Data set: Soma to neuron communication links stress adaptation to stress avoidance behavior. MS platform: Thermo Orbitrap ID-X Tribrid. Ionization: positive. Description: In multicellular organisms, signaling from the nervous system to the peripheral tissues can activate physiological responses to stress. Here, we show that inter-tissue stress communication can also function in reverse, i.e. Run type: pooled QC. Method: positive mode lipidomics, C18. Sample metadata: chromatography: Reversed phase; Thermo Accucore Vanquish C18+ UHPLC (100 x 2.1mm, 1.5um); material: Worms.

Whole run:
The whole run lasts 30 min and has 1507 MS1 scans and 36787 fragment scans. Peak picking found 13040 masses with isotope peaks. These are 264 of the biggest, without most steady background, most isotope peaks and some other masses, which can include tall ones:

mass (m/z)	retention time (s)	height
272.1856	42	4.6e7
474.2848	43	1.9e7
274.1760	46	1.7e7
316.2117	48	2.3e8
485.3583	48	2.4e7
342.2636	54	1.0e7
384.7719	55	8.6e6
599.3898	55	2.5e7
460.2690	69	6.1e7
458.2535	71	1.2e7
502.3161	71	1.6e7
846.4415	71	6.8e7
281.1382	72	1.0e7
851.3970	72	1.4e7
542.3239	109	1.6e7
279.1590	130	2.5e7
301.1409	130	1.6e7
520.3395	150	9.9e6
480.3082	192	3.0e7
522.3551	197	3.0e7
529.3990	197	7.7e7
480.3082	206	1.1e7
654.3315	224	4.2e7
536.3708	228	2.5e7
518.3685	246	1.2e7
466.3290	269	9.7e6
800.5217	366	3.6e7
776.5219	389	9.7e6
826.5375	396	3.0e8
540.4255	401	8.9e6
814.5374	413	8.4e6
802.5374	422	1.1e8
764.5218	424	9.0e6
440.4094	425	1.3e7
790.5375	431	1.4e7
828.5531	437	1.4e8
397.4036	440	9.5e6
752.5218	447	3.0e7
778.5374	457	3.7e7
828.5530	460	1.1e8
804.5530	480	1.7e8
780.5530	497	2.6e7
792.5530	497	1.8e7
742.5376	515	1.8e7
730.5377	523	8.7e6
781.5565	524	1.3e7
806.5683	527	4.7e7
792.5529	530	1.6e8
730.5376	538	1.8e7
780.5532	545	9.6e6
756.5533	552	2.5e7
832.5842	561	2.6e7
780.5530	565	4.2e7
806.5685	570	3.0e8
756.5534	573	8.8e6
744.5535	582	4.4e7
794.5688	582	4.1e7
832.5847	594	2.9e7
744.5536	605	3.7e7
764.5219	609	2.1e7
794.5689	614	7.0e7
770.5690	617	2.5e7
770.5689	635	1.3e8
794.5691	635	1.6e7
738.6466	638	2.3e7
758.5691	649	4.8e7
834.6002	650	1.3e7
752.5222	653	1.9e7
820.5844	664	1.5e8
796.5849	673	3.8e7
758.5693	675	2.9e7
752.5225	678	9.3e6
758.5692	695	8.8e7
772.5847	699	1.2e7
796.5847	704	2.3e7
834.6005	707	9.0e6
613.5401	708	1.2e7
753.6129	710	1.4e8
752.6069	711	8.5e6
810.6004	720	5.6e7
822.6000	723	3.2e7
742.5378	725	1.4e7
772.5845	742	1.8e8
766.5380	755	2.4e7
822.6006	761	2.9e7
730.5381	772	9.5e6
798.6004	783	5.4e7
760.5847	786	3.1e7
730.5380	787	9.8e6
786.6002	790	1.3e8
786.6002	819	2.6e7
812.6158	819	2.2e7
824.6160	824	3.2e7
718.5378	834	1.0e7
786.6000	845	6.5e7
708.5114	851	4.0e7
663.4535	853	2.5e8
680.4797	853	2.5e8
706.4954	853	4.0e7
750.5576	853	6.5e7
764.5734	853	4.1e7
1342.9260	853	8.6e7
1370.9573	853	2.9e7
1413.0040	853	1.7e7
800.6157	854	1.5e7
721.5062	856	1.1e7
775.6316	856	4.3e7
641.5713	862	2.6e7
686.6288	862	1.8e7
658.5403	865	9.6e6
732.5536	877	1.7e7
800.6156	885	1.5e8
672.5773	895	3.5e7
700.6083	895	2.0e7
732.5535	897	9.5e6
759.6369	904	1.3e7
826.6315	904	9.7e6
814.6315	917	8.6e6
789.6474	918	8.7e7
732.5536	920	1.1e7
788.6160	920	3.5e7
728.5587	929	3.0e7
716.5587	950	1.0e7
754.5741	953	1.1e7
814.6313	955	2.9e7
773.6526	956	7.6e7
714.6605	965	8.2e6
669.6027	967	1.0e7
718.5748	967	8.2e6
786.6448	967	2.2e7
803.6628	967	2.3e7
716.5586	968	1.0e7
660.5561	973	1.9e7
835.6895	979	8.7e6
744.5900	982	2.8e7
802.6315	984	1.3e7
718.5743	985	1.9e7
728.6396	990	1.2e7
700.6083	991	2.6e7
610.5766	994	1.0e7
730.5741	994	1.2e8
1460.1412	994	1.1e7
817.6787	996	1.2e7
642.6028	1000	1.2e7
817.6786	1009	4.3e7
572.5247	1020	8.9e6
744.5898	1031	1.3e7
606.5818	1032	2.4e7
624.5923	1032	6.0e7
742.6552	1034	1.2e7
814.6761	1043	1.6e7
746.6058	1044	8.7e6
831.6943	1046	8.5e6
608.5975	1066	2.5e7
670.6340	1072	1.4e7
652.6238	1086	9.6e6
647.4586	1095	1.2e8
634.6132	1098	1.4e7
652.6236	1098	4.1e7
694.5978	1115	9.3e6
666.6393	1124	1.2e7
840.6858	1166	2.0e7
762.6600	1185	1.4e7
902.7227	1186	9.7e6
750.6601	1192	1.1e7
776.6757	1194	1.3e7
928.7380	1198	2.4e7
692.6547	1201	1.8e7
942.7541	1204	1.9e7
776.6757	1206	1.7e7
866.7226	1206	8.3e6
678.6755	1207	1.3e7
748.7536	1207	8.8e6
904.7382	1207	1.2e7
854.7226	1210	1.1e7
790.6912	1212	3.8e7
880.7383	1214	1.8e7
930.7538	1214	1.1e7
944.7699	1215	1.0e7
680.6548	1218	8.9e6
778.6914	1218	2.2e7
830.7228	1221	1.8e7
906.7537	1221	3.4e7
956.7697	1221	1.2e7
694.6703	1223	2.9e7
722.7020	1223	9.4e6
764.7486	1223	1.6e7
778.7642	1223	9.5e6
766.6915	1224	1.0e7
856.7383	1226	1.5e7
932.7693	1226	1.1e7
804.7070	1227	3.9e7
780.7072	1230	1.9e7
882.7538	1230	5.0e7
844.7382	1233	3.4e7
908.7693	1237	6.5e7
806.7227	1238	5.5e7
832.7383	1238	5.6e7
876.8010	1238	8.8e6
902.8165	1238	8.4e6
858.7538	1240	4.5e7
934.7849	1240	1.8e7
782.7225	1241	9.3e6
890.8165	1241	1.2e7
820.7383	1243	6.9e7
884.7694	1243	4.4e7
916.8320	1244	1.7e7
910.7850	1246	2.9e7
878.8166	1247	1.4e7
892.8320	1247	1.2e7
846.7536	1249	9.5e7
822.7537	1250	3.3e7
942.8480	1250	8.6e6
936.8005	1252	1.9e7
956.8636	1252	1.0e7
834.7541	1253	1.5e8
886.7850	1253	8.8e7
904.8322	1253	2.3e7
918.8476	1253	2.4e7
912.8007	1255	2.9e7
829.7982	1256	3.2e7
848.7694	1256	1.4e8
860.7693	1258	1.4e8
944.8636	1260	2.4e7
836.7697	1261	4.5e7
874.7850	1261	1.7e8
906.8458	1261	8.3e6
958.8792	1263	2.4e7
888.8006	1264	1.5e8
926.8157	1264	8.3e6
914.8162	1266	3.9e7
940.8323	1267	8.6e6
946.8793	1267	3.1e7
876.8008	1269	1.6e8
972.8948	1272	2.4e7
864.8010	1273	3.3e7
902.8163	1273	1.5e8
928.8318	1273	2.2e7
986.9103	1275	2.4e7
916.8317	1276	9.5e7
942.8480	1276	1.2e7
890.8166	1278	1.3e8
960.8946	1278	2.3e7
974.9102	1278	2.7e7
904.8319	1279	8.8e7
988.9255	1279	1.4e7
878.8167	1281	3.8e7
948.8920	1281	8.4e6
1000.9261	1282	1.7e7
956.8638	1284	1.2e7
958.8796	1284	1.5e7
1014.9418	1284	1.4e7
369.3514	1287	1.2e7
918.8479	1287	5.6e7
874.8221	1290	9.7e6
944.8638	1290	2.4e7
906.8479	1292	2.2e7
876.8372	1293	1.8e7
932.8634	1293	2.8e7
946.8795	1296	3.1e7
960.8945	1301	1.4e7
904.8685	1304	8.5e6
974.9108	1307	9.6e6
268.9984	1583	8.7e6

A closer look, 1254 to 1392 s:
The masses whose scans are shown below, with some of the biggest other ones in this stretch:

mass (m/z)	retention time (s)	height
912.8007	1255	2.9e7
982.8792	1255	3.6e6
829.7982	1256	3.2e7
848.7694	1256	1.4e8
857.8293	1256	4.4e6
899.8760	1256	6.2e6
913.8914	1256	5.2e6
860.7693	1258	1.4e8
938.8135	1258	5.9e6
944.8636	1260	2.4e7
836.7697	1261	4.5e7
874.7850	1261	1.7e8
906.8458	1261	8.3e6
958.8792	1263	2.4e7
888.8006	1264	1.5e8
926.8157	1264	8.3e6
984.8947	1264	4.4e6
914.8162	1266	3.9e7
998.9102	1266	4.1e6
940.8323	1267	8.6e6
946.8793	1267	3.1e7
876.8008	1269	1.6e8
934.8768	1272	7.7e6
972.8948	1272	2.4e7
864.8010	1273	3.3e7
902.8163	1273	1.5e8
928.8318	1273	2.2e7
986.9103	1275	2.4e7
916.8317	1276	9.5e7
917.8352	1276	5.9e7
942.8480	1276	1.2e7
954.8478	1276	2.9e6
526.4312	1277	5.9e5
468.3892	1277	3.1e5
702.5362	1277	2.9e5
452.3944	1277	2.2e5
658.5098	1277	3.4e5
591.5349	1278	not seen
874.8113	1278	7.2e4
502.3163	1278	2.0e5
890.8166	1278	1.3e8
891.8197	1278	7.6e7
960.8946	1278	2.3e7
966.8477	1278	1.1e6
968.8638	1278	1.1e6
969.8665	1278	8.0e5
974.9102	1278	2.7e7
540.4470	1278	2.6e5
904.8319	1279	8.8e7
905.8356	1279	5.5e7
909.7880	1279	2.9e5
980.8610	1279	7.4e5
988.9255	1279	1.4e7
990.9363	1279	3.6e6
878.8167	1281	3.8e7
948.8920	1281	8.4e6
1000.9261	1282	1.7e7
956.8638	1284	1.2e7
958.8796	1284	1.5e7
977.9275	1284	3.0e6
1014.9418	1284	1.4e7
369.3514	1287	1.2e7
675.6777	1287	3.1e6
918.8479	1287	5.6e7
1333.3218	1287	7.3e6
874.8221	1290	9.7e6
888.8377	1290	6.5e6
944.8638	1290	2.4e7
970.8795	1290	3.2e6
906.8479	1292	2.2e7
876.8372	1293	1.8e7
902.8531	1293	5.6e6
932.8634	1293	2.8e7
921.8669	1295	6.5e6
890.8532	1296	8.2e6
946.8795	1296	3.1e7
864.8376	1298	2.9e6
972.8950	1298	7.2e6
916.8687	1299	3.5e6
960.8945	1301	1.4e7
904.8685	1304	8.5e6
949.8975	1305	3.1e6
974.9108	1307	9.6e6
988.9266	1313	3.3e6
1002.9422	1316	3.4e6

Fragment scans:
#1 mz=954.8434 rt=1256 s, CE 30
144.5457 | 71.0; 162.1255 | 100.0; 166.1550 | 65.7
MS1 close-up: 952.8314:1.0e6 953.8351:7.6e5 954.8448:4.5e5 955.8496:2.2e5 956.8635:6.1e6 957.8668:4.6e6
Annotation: Best ion formula, uncertain: C59H113NNaO6+. Another ion of the same compound would help confirm this.

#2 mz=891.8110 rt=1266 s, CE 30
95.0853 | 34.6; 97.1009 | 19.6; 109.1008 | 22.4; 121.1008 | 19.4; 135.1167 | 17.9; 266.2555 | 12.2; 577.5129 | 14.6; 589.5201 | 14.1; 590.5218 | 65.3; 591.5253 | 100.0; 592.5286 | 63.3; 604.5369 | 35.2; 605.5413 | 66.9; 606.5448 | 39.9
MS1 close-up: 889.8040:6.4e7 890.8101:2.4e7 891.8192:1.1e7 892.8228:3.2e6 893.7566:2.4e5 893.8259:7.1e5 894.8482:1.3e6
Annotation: Composition C55H107N2O6+; not identified further. Another ion of the same compound would help confirm this.
Peak formulas, by exact mass: m/z 606.5448 C38H72NO4+; m/z 592.5286 C37H70NO4+; m/z 577.5129 C32H69N2O6+; m/z 135.1167 C10H15+; m/z 121.1008 C9H13+; m/z 109.1008 C8H13+; m/z 97.1009 C7H13+; m/z 95.0853 C7H11+

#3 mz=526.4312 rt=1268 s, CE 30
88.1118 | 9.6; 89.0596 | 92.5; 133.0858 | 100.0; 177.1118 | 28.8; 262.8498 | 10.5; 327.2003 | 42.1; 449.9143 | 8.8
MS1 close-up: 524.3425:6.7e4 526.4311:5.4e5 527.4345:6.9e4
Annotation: Likely formula C27H56O8 ([M+NH4]+, ion C27H60NO8+). Class: Organooxygen compounds.
Peak formulas, by exact mass: m/z 327.2003 C14H31O8+ (C13H29N lost)
Ranked candidates for C27H56O8 [M+NH4]+: CCCCCCCCCCCCCOCCOCCOCCOCCOCCOCCOCCO: 0.19; CCCCCCCCCCCC(C)OCCOCCOCCOCCOCCOCCOCCO (in silico): 0.10; not listed: 0.71

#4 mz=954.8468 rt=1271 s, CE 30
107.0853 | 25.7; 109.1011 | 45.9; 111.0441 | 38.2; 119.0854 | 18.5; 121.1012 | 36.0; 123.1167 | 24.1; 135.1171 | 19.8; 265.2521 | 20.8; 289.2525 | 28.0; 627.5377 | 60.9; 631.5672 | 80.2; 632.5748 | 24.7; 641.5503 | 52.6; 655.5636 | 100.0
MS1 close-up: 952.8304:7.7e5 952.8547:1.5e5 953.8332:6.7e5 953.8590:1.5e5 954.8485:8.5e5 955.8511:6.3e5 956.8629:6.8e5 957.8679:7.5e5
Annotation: Likely formula C61H108O6 ([M+NH4]+, ion C61H112NO6+).
Peak formulas, by exact mass: m/z 655.5636 C43H75O4+; m/z 641.5503 C42H73O4+; m/z 289.2525 C20H33O+; m/z 265.2521 C18H33O+; m/z 135.1171 C10H15+; m/z 123.1167 C9H15+; m/z 121.1012 C9H13+; m/z 119.0854 C9H11+; m/z 111.0441 C6H7O2+; m/z 109.1011 C8H13+; m/z 107.0853 C8H11+

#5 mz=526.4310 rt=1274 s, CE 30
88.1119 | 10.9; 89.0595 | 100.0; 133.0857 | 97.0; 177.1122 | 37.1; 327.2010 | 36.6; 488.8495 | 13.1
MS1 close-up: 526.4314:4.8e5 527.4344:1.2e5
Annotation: Likely formula C27H56O8 ([M+NH4]+, ion C27H60NO8+).
Peak formulas, by exact mass: m/z 327.2010 C14H31O8+ (C13H29N lost)
Ranked candidates for C27H56O8 [M+NH4]+: CCCCCCCCCCCCCOCCOCCOCCOCCOCCOCCOCCO: 0.19; CCCCCCCCCCCC(C)OCCOCCOCCOCCOCCOCCOCCO (in silico): 0.10; not listed: 0.71

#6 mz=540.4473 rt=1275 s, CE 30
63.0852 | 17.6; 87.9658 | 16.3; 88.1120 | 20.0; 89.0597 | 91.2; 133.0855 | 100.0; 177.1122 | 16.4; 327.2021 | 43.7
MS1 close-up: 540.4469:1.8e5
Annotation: Composition C28H62NO8+; not identified further. Class: Organooxygen compounds.

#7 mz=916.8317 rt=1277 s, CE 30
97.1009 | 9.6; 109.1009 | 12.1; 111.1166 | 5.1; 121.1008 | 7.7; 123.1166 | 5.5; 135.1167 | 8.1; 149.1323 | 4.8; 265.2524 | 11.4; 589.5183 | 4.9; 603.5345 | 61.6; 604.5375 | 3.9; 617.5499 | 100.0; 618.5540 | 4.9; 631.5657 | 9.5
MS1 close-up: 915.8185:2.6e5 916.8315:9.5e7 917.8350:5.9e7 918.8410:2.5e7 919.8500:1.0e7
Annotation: [M+NH4]+ of TG 55:3, C58H106O6 (rule-based lipid annotation). Sum composition; the individual chains are not resolved.
Peak formulas, by exact mass: m/z 631.5657 C41H75O4+; m/z 617.5499 C40H73O4+; m/z 603.5345 C39H71O4+; m/z 589.5183 C38H69O4+; m/z 265.2524 C18H33O+; m/z 149.1323 C11H17+; m/z 135.1167 C10H15+; m/z 123.1166 C9H15+; m/z 121.1008 C9H13+; m/z 111.1166 C8H15+; m/z 109.1009 C8H13+; m/z 97.1009 C7H13+

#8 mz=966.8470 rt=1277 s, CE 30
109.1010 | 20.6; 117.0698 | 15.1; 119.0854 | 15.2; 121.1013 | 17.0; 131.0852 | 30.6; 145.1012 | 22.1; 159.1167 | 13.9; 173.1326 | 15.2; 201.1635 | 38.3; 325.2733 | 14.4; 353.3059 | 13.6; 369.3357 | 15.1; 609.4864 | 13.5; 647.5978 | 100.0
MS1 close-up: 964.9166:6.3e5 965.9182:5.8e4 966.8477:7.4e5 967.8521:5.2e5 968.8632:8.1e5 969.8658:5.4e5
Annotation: Likely formula C62H108O6 ([M+NH4]+, ion C62H112NO6+).
Peak formulas, by exact mass: m/z 647.5978 C42H79O4+; m/z 609.4864 C40H65O4+; m/z 369.3357 C23H45O3+; m/z 325.2733 C20H37O3+; m/z 201.1635 C15H21+; m/z 173.1326 C13H17+; m/z 159.1167 C12H15+; m/z 145.1012 C11H13+; m/z 131.0852 C10H11+; m/z 121.1013 C9H13+; m/z 119.0854 C9H11+; m/z 117.0698 C9H9+; m/z 109.1010 C8H13+

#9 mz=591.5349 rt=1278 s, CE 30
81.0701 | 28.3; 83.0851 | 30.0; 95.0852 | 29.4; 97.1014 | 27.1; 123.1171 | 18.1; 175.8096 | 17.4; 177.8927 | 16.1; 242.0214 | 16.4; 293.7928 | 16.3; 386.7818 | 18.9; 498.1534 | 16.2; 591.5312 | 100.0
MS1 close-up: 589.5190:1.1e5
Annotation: Best ion formula, uncertain: C38H71O4+.
Peak formulas, by exact mass: m/z 591.5312 precursor; m/z 123.1171 C9H15+; m/z 97.1014 C7H13+; m/z 95.0852 C7H11+; m/z 83.0851 C6H11+; m/z 81.0701 C6H9+

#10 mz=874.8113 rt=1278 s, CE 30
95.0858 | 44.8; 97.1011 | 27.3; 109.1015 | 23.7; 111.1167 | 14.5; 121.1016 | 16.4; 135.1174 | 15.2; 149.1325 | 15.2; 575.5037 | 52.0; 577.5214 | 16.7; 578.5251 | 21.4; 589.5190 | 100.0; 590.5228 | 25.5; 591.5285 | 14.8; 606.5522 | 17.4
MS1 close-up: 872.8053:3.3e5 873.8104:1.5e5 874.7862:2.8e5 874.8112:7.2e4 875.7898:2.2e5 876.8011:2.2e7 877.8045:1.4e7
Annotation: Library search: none. No confident formula. Fragments with one fitting formula: 149.1325 C11H17+, 111.1167 C8H15+, 97.1011 C7H13+, 95.0858 C7H11+. The spectrum may be mixed.

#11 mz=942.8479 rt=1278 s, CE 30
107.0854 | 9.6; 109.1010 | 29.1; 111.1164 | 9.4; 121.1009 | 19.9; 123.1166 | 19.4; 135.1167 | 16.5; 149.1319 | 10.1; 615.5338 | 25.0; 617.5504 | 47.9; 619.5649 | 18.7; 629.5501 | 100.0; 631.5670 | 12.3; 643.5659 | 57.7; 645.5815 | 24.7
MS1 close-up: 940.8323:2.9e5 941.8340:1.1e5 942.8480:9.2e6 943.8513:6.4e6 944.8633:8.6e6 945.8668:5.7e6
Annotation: Level 3: TG 57:4 | C60H108O6 | [M+NH4]+.
Peak formulas, by exact mass: m/z 645.5815 C42H77O4+; m/z 643.5659 C42H75O4+; m/z 629.5501 C41H73O4+; m/z 619.5649 C40H75O4+; m/z 617.5504 C40H73O4+; m/z 615.5338 C40H71O4+; m/z 149.1319 C11H17+; m/z 135.1167 C10H15+; m/z 123.1166 C9H15+; m/z 121.1009 C9H13+; m/z 111.1164 C8H15+; m/z 109.1010 C8H13+; m/z 107.0854 C8H11+

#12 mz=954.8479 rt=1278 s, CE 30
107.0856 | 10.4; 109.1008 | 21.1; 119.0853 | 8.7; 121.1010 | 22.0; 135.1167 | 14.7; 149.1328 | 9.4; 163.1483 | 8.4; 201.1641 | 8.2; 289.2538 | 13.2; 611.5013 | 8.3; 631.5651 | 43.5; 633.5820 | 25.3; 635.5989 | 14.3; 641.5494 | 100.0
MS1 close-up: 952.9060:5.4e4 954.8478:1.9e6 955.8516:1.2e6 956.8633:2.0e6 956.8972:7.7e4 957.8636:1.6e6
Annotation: Likely formula C61H108O6 ([M+NH4]+, ion C61H112NO6+). Class: Glycerolipids.
Peak formulas, by exact mass: m/z 641.5494 C42H73O4+; m/z 635.5989 C44H77NO+•; m/z 633.5820 C41H77O4+; m/z 631.5651 C41H75O4+; m/z 611.5013 C40H67O4+; m/z 201.1641 C15H21+; m/z 163.1483 C12H19+; m/z 149.1328 C11H17+; m/z 135.1167 C10H15+; m/z 121.1010 C9H13+; m/z 119.0853 C9H11+; m/z 109.1008 C8H13+; m/z 107.0856 C8H11+

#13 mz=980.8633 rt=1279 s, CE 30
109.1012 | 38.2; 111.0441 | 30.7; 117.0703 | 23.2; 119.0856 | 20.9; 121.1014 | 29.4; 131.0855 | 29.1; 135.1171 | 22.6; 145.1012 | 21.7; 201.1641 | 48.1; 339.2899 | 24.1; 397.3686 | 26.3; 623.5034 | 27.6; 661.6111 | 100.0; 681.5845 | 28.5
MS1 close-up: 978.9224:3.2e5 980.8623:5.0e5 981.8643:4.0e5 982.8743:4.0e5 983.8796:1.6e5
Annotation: Composition C63H114NO6+; not identified further.
Peak formulas, by exact mass: m/z 661.6111 C43H81O4+; m/z 623.5034 C41H67O4+; m/z 397.3686 C28H47N+•; m/z 201.1641 C15H21+; m/z 145.1012 C11H13+; m/z 135.1171 C10H15+; m/z 131.0855 C10H11+; m/z 121.1014 C9H13+; m/z 119.0856 C9H11+; m/z 117.0703 C9H9+; m/z 111.0441 C6H7O2+; m/z 109.1012 C8H13+

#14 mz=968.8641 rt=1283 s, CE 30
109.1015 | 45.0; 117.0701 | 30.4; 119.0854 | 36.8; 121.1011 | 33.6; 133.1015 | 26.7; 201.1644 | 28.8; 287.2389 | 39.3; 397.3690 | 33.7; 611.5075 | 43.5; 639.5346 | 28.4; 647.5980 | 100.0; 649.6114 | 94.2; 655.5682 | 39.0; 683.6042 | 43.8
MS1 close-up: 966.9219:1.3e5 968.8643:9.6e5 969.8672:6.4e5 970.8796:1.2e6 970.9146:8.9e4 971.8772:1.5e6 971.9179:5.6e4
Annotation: Composition C62H114NO6+; not identified further.
Peak formulas, by exact mass: m/z 649.6114 C42H81O4+; m/z 639.5346 C42H71O4+; m/z 397.3690 C28H47N+•; m/z 133.1015 C10H13+; m/z 121.1011 C9H13+; m/z 119.0854 C9H11+; m/z 117.0701 C9H9+; m/z 109.1015 C8H13+

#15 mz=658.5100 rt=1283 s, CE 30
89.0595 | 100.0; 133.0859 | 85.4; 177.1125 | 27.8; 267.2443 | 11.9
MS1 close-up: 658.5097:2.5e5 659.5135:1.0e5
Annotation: Likely formula C33H68O11 ([M+NH4]+, ion C33H72NO11+).
Peak formulas, by exact mass: m/z 177.1125 C8H17O4+; m/z 133.0859 C6H13O3+; m/z 89.0595 C4H9O2+
Ranked candidates for C33H68O11 [M+NH4]+: C13-Alcohol-10-ethoxylate, CCCCCCCCCCCCCOCCOCCOCCOCCOCCOCCOCCOCCOCCOCCO: 0.22; not listed: 0.78

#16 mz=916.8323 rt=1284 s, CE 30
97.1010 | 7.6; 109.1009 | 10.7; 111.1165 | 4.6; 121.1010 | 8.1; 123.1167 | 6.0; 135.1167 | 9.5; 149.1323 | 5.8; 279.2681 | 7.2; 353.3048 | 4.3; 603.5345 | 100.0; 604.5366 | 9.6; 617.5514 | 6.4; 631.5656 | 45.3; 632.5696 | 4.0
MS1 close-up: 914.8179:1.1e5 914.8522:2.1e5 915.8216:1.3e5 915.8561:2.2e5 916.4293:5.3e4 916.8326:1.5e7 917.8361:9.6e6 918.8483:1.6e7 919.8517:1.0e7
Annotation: triacylglycerol; TG 55:3; C58H106O6; [M+NH4]+. Only the total of carbons and double bonds is known.
Peak formulas, by exact mass: m/z 631.5656 C41H75O4+; m/z 603.5345 C39H71O4+; m/z 353.3048 C22H41O3+; m/z 279.2681 C19H35O+; m/z 149.1323 C11H17+; m/z 135.1167 C10H15+; m/z 123.1167 C9H15+; m/z 121.1010 C9H13+; m/z 111.1165 C8H15+; m/z 109.1009 C8H13+; m/z 97.1010 C7H13+

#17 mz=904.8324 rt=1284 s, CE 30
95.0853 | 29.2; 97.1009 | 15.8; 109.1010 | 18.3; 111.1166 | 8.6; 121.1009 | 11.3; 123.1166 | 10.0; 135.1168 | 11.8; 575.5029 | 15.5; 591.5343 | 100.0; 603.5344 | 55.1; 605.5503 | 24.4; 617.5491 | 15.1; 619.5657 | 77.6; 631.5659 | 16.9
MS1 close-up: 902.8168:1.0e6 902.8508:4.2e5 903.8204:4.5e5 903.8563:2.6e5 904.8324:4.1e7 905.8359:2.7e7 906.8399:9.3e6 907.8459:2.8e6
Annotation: Level 3: TG 54:2 | C57H106O6 | [M+NH4]+. Sum composition; the individual chains are not resolved.
Peak formulas, by exact mass: m/z 631.5659 C41H75O4+; m/z 619.5657 C40H75O4+; m/z 617.5491 C40H73O4+; m/z 605.5503 C39H73O4+; m/z 603.5344 C39H71O4+; m/z 591.5343 C38H71O4+; m/z 575.5029 C37H67O4+; m/z 135.1168 C10H15+; m/z 123.1166 C9H15+; m/z 121.1009 C9H13+; m/z 111.1166 C8H15+; m/z 109.1010 C8H13+; m/z 97.1009 C7H13+; m/z 95.0853 C7H11+

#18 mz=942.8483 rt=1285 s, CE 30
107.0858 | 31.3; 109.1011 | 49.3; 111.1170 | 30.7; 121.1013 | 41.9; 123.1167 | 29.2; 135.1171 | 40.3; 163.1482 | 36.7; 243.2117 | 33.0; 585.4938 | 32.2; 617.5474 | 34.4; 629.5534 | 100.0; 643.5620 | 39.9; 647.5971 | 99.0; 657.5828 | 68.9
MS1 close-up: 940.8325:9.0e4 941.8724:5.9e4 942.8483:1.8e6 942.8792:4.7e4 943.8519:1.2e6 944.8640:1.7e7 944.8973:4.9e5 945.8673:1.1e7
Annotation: Composition C60H112NO6+; not identified further.
Peak formulas, by exact mass: m/z 647.5971 C42H79O4+; m/z 617.5474 C40H73O4+; m/z 163.1482 C12H19+; m/z 135.1171 C10H15+; m/z 123.1167 C9H15+; m/z 121.1013 C9H13+; m/z 111.1170 C8H15+; m/z 109.1011 C8H13+; m/z 107.0858 C8H11+

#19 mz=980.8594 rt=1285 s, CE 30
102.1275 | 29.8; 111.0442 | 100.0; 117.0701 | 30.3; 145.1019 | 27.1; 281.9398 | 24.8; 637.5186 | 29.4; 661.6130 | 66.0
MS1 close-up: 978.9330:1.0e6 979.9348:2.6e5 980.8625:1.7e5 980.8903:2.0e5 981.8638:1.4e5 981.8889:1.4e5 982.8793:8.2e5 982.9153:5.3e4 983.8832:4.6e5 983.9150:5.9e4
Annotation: Best ion formula, uncertain: C61H115NNaO6+. Another ion of the same compound would help confirm this. The spectrum may be mixed.
Peak formulas, by exact mass: m/z 661.6130 C43H81O4+; m/z 117.0701 C9H9+; m/z 111.0442 C6H7O2+; m/z 102.1275 C6H16N+

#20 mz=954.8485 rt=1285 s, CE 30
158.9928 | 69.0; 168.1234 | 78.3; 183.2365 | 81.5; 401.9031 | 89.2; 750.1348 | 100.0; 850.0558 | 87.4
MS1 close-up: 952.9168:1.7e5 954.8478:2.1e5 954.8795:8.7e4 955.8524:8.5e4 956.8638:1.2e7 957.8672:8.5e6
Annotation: Best ion formula, uncertain: C61H112NO6+. Much of the strong signal is not assigned to this ion.

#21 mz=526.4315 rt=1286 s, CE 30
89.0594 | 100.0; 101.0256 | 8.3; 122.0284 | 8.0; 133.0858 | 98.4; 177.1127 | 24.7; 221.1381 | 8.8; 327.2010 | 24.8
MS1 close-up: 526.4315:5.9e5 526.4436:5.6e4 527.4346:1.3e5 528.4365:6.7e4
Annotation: Likely formula C27H56O8 ([M+NH4]+, ion C27H60NO8+).
Peak formulas, by exact mass: m/z 327.2010 C14H31O8+ (C13H29N lost)
Ranked candidates for C27H56O8 [M+NH4]+: CCCCCCCCCCCCCOCCOCCOCCOCCOCCOCCOCCO: 0.19; CCCCCCCCCCCC(C)OCCOCCOCCOCCOCCOCCOCCO (in silico): 0.10; not listed: 0.71

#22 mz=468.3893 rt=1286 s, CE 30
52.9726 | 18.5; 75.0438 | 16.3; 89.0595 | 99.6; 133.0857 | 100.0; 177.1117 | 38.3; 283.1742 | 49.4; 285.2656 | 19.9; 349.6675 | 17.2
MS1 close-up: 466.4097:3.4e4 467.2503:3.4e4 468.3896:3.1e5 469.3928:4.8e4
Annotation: Likely formula C24H50O7 ([M+NH4]+, ion C24H54NO7+).
Peak formulas, by exact mass: m/z 283.1742 C12H27O7+ (C12H27N lost); m/z 75.0438 C3H7O2+
Ranked candidates for C24H50O7 [M+NH4]+: Hexaethylene glycol monododecyl ether, CCCCCCCCCCCCOCCOCCOCCOCCOCCOCCO: 0.15; CCCCCCCCCCC(C)OCCOCCOCCOCCOCCOCCO (in silico): 0.05; CCCCCCCC(CCCC)OCCOCCOCCOCCOCCOCCO: 0.04; not listed: 0.76

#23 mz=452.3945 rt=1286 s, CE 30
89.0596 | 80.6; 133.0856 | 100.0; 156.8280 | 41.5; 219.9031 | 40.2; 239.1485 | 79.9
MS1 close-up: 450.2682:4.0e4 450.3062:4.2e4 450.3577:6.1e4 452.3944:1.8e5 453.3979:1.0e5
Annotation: Likely formula C24H50O6 ([M+NH4]+, ion C24H54NO6+).
Peak formulas, by exact mass: m/z 239.1485 C10H23O6+
Ranked candidates for C24H50O6 [M+NH4]+: CCCCCCCCCCCCCCOCCOCCOCCOCCOCCO: 0.26; not listed: 0.74

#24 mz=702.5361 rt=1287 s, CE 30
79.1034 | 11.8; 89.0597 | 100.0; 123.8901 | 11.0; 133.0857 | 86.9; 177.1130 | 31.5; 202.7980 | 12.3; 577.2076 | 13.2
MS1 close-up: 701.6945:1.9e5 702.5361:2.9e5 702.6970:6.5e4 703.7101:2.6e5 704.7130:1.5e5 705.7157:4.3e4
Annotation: Best ion formula, uncertain: C35H76NO12+. This scan alone may not settle the call.
Peak formulas, by exact mass: m/z 133.0857 C6H13O3+; m/z 89.0597 C4H9O2+

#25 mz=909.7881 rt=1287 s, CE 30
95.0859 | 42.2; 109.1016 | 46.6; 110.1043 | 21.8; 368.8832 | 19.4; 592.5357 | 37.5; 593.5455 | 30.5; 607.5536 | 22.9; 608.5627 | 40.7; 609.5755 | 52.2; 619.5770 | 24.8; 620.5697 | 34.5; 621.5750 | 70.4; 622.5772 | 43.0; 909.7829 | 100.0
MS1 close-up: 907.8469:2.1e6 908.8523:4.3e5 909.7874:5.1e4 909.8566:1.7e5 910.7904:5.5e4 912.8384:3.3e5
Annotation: Comes out with scan 17, and together they fit one molecule, C57H106O6, as [M+NH4]+ there and [M+Na]+ here. That would make the ion C57H106NaO6+.

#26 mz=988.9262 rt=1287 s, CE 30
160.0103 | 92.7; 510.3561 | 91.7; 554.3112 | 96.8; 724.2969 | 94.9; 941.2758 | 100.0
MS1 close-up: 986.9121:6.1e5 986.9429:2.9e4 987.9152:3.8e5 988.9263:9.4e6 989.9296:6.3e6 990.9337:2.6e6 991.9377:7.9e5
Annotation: Best ion formula, uncertain: C63H122NO6+. Much of the strong signal is not assigned to this ion.

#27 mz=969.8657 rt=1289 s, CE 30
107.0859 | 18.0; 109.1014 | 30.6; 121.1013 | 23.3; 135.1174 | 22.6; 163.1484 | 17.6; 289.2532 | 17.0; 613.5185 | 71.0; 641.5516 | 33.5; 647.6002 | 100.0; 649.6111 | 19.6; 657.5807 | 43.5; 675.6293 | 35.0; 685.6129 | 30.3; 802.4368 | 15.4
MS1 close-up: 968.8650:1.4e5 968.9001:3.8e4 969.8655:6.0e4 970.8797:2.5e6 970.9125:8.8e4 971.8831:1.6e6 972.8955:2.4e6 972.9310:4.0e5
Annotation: Best ion formula, uncertain: C62H114NO6+. What was isolated is the M+1 isotope of that ion.

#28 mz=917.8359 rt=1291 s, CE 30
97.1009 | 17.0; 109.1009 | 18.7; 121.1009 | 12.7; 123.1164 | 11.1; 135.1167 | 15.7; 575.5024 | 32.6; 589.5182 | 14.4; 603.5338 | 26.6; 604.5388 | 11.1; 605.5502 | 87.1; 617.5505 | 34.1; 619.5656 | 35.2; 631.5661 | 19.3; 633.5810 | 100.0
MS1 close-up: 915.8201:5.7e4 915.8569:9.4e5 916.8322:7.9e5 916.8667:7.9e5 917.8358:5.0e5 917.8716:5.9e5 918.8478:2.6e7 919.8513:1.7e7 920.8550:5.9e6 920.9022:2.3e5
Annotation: Best ion formula, uncertain: C58H110NO6+. The spectrum may be mixed.

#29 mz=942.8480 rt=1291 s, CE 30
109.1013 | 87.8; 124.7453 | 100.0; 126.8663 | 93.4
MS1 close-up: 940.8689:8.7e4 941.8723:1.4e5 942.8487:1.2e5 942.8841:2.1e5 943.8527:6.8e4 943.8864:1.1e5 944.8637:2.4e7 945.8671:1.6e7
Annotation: Composition C60H112NO6+; not identified further. This scan alone may not settle the call. The spectrum may be mixed.

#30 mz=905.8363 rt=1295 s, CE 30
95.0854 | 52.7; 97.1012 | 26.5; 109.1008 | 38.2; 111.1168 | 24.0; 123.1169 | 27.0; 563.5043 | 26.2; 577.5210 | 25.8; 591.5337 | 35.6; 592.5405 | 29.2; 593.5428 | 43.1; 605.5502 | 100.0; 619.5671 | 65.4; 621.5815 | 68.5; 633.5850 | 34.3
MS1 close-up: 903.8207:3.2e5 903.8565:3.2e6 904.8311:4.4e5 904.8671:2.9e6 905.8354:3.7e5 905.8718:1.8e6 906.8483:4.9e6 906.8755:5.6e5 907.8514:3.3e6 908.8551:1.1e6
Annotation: Best ion formula, uncertain: C57H110NO6+. The spectrum may be mixed.

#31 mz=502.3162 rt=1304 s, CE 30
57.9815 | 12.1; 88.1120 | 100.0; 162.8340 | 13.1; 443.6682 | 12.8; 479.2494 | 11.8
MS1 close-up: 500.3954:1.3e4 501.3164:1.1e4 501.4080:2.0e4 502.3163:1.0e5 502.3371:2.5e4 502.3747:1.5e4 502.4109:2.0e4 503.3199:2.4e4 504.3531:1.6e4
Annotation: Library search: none. Tentative formulas, best first: C29H44NO6+ 0.29. Fragments with one fitting formula: 88.1120 C5H14N+.

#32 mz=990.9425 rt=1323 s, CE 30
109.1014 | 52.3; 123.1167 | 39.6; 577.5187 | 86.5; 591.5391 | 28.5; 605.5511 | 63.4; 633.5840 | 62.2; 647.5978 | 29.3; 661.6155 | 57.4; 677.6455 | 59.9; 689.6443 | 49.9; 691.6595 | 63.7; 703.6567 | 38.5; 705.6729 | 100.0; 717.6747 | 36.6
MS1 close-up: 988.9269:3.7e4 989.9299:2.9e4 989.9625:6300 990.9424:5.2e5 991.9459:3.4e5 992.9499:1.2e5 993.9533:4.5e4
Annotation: Level 3: TG 60:1 | C63H120O6 | [M+NH4]+. Only the total of carbons and double bonds is known.
Peak formulas, by exact mass: m/z 717.6747 C47H89O4+; m/z 705.6729 C46H89O4+; m/z 703.6567 C46H87O4+; m/z 691.6595 C45H87O4+; m/z 689.6443 C45H85O4+; m/z 647.5978 C42H79O4+; m/z 577.5187 C37H69O4+; m/z 123.1167 C9H15+; m/z 109.1014 C8H13+

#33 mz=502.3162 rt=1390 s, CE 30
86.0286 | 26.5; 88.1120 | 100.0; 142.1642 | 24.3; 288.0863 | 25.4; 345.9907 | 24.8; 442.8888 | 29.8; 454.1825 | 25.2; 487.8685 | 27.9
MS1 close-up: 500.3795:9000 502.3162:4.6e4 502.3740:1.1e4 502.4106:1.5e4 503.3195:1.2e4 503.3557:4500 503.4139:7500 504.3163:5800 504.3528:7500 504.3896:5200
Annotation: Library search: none. Tentative formulas, best first: C29H44NO6+ 0.16. Fragments with one fitting formula: 88.1120 C5H14N+.

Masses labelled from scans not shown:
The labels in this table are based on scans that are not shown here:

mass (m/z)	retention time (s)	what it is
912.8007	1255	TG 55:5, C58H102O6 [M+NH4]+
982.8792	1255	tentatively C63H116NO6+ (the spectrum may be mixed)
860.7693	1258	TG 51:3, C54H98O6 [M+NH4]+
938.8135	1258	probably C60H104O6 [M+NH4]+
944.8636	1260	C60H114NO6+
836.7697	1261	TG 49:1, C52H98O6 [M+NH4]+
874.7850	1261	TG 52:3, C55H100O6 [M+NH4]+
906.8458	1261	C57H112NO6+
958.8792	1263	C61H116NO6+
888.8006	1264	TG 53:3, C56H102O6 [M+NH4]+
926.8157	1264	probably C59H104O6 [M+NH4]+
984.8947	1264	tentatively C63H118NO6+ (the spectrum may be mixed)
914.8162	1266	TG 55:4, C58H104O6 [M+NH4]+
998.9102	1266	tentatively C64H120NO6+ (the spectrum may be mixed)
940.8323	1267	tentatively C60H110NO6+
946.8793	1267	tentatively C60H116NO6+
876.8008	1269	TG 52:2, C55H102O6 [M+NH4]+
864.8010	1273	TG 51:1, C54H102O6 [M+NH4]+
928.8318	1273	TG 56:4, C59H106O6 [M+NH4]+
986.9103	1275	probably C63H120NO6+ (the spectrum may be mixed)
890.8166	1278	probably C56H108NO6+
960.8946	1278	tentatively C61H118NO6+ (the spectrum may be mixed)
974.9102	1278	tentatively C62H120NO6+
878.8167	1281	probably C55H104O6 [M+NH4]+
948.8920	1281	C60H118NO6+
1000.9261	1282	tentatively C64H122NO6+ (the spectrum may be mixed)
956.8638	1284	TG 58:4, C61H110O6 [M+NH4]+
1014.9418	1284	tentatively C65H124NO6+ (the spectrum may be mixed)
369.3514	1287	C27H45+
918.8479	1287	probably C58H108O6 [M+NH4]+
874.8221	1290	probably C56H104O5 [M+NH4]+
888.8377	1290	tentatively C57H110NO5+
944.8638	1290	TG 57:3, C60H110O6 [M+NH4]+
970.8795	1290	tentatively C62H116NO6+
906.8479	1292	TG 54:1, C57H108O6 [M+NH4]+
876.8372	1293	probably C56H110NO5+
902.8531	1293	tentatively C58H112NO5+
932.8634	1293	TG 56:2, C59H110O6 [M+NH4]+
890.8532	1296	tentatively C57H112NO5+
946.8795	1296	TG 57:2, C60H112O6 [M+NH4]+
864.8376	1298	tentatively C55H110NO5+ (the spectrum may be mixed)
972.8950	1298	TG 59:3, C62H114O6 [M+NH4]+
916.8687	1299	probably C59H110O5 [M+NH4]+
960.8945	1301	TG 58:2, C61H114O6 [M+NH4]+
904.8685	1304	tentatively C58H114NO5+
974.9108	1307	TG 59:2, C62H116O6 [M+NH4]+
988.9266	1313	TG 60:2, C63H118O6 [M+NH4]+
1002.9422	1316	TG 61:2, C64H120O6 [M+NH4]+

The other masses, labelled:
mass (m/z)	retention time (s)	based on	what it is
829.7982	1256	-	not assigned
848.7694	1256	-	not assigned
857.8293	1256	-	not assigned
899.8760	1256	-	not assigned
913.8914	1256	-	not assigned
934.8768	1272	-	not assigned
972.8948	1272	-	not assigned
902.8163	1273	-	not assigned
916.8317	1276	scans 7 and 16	TG 55:3, C58H106O6 [M+NH4]+
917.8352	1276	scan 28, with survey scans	probably an isotope peak of 916.8317
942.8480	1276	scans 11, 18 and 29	TG 57:4, C60H108O6 [M+NH4]+
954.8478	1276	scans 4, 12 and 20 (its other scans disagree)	probably C61H108O6 [M+NH4]+
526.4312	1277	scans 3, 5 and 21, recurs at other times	probably C27H56O8 [M+NH4]+ (perhaps background, or a peak's tail)
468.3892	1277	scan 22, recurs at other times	probably C24H50O7 [M+NH4]+ (perhaps background, or a peak's tail)
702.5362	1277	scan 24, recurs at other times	tentatively C35H76NO12+ (perhaps background, or a peak's tail)
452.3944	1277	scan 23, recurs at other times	probably C24H50O6 [M+NH4]+ (perhaps background, or a peak's tail)
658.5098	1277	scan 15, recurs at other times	probably C33H68O11 [M+NH4]+ (perhaps background, or a peak's tail)
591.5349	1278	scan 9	tentatively C38H71O4+ (not in the survey scan, so doubtful)
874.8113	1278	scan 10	not assigned
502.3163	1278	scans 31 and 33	not assigned
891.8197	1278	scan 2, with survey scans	probably an isotope peak of 890.8166, and not the ion that its scan alone suggests
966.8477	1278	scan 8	probably C62H108O6 [M+NH4]+
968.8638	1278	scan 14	C62H114NO6+
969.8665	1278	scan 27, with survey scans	probably an isotope peak of 968.8638
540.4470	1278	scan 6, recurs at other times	C28H62NO8+ (perhaps background, or a peak's tail)
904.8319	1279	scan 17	TG 54:2, C57H106O6 [M+NH4]+
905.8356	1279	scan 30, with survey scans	probably an isotope peak of 904.8319
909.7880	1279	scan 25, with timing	probably [M+Na]+ of the molecule that gives 904.8319 (TG 54:2)
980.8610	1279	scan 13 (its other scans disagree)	C63H114NO6+
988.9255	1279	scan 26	tentatively C63H122NO6+ (the spectrum may be mixed)
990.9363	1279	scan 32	TG 60:1, C63H120O6 [M+NH4]+
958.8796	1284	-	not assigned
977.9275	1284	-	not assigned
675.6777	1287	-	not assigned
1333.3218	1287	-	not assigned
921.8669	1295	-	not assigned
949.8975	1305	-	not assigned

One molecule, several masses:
- At 1279 s, 2 masses probably come from one molecule, TG 54:2 (C57H106O6): 904.8319 [M+NH4]+ and 909.7880 [M+Na]+.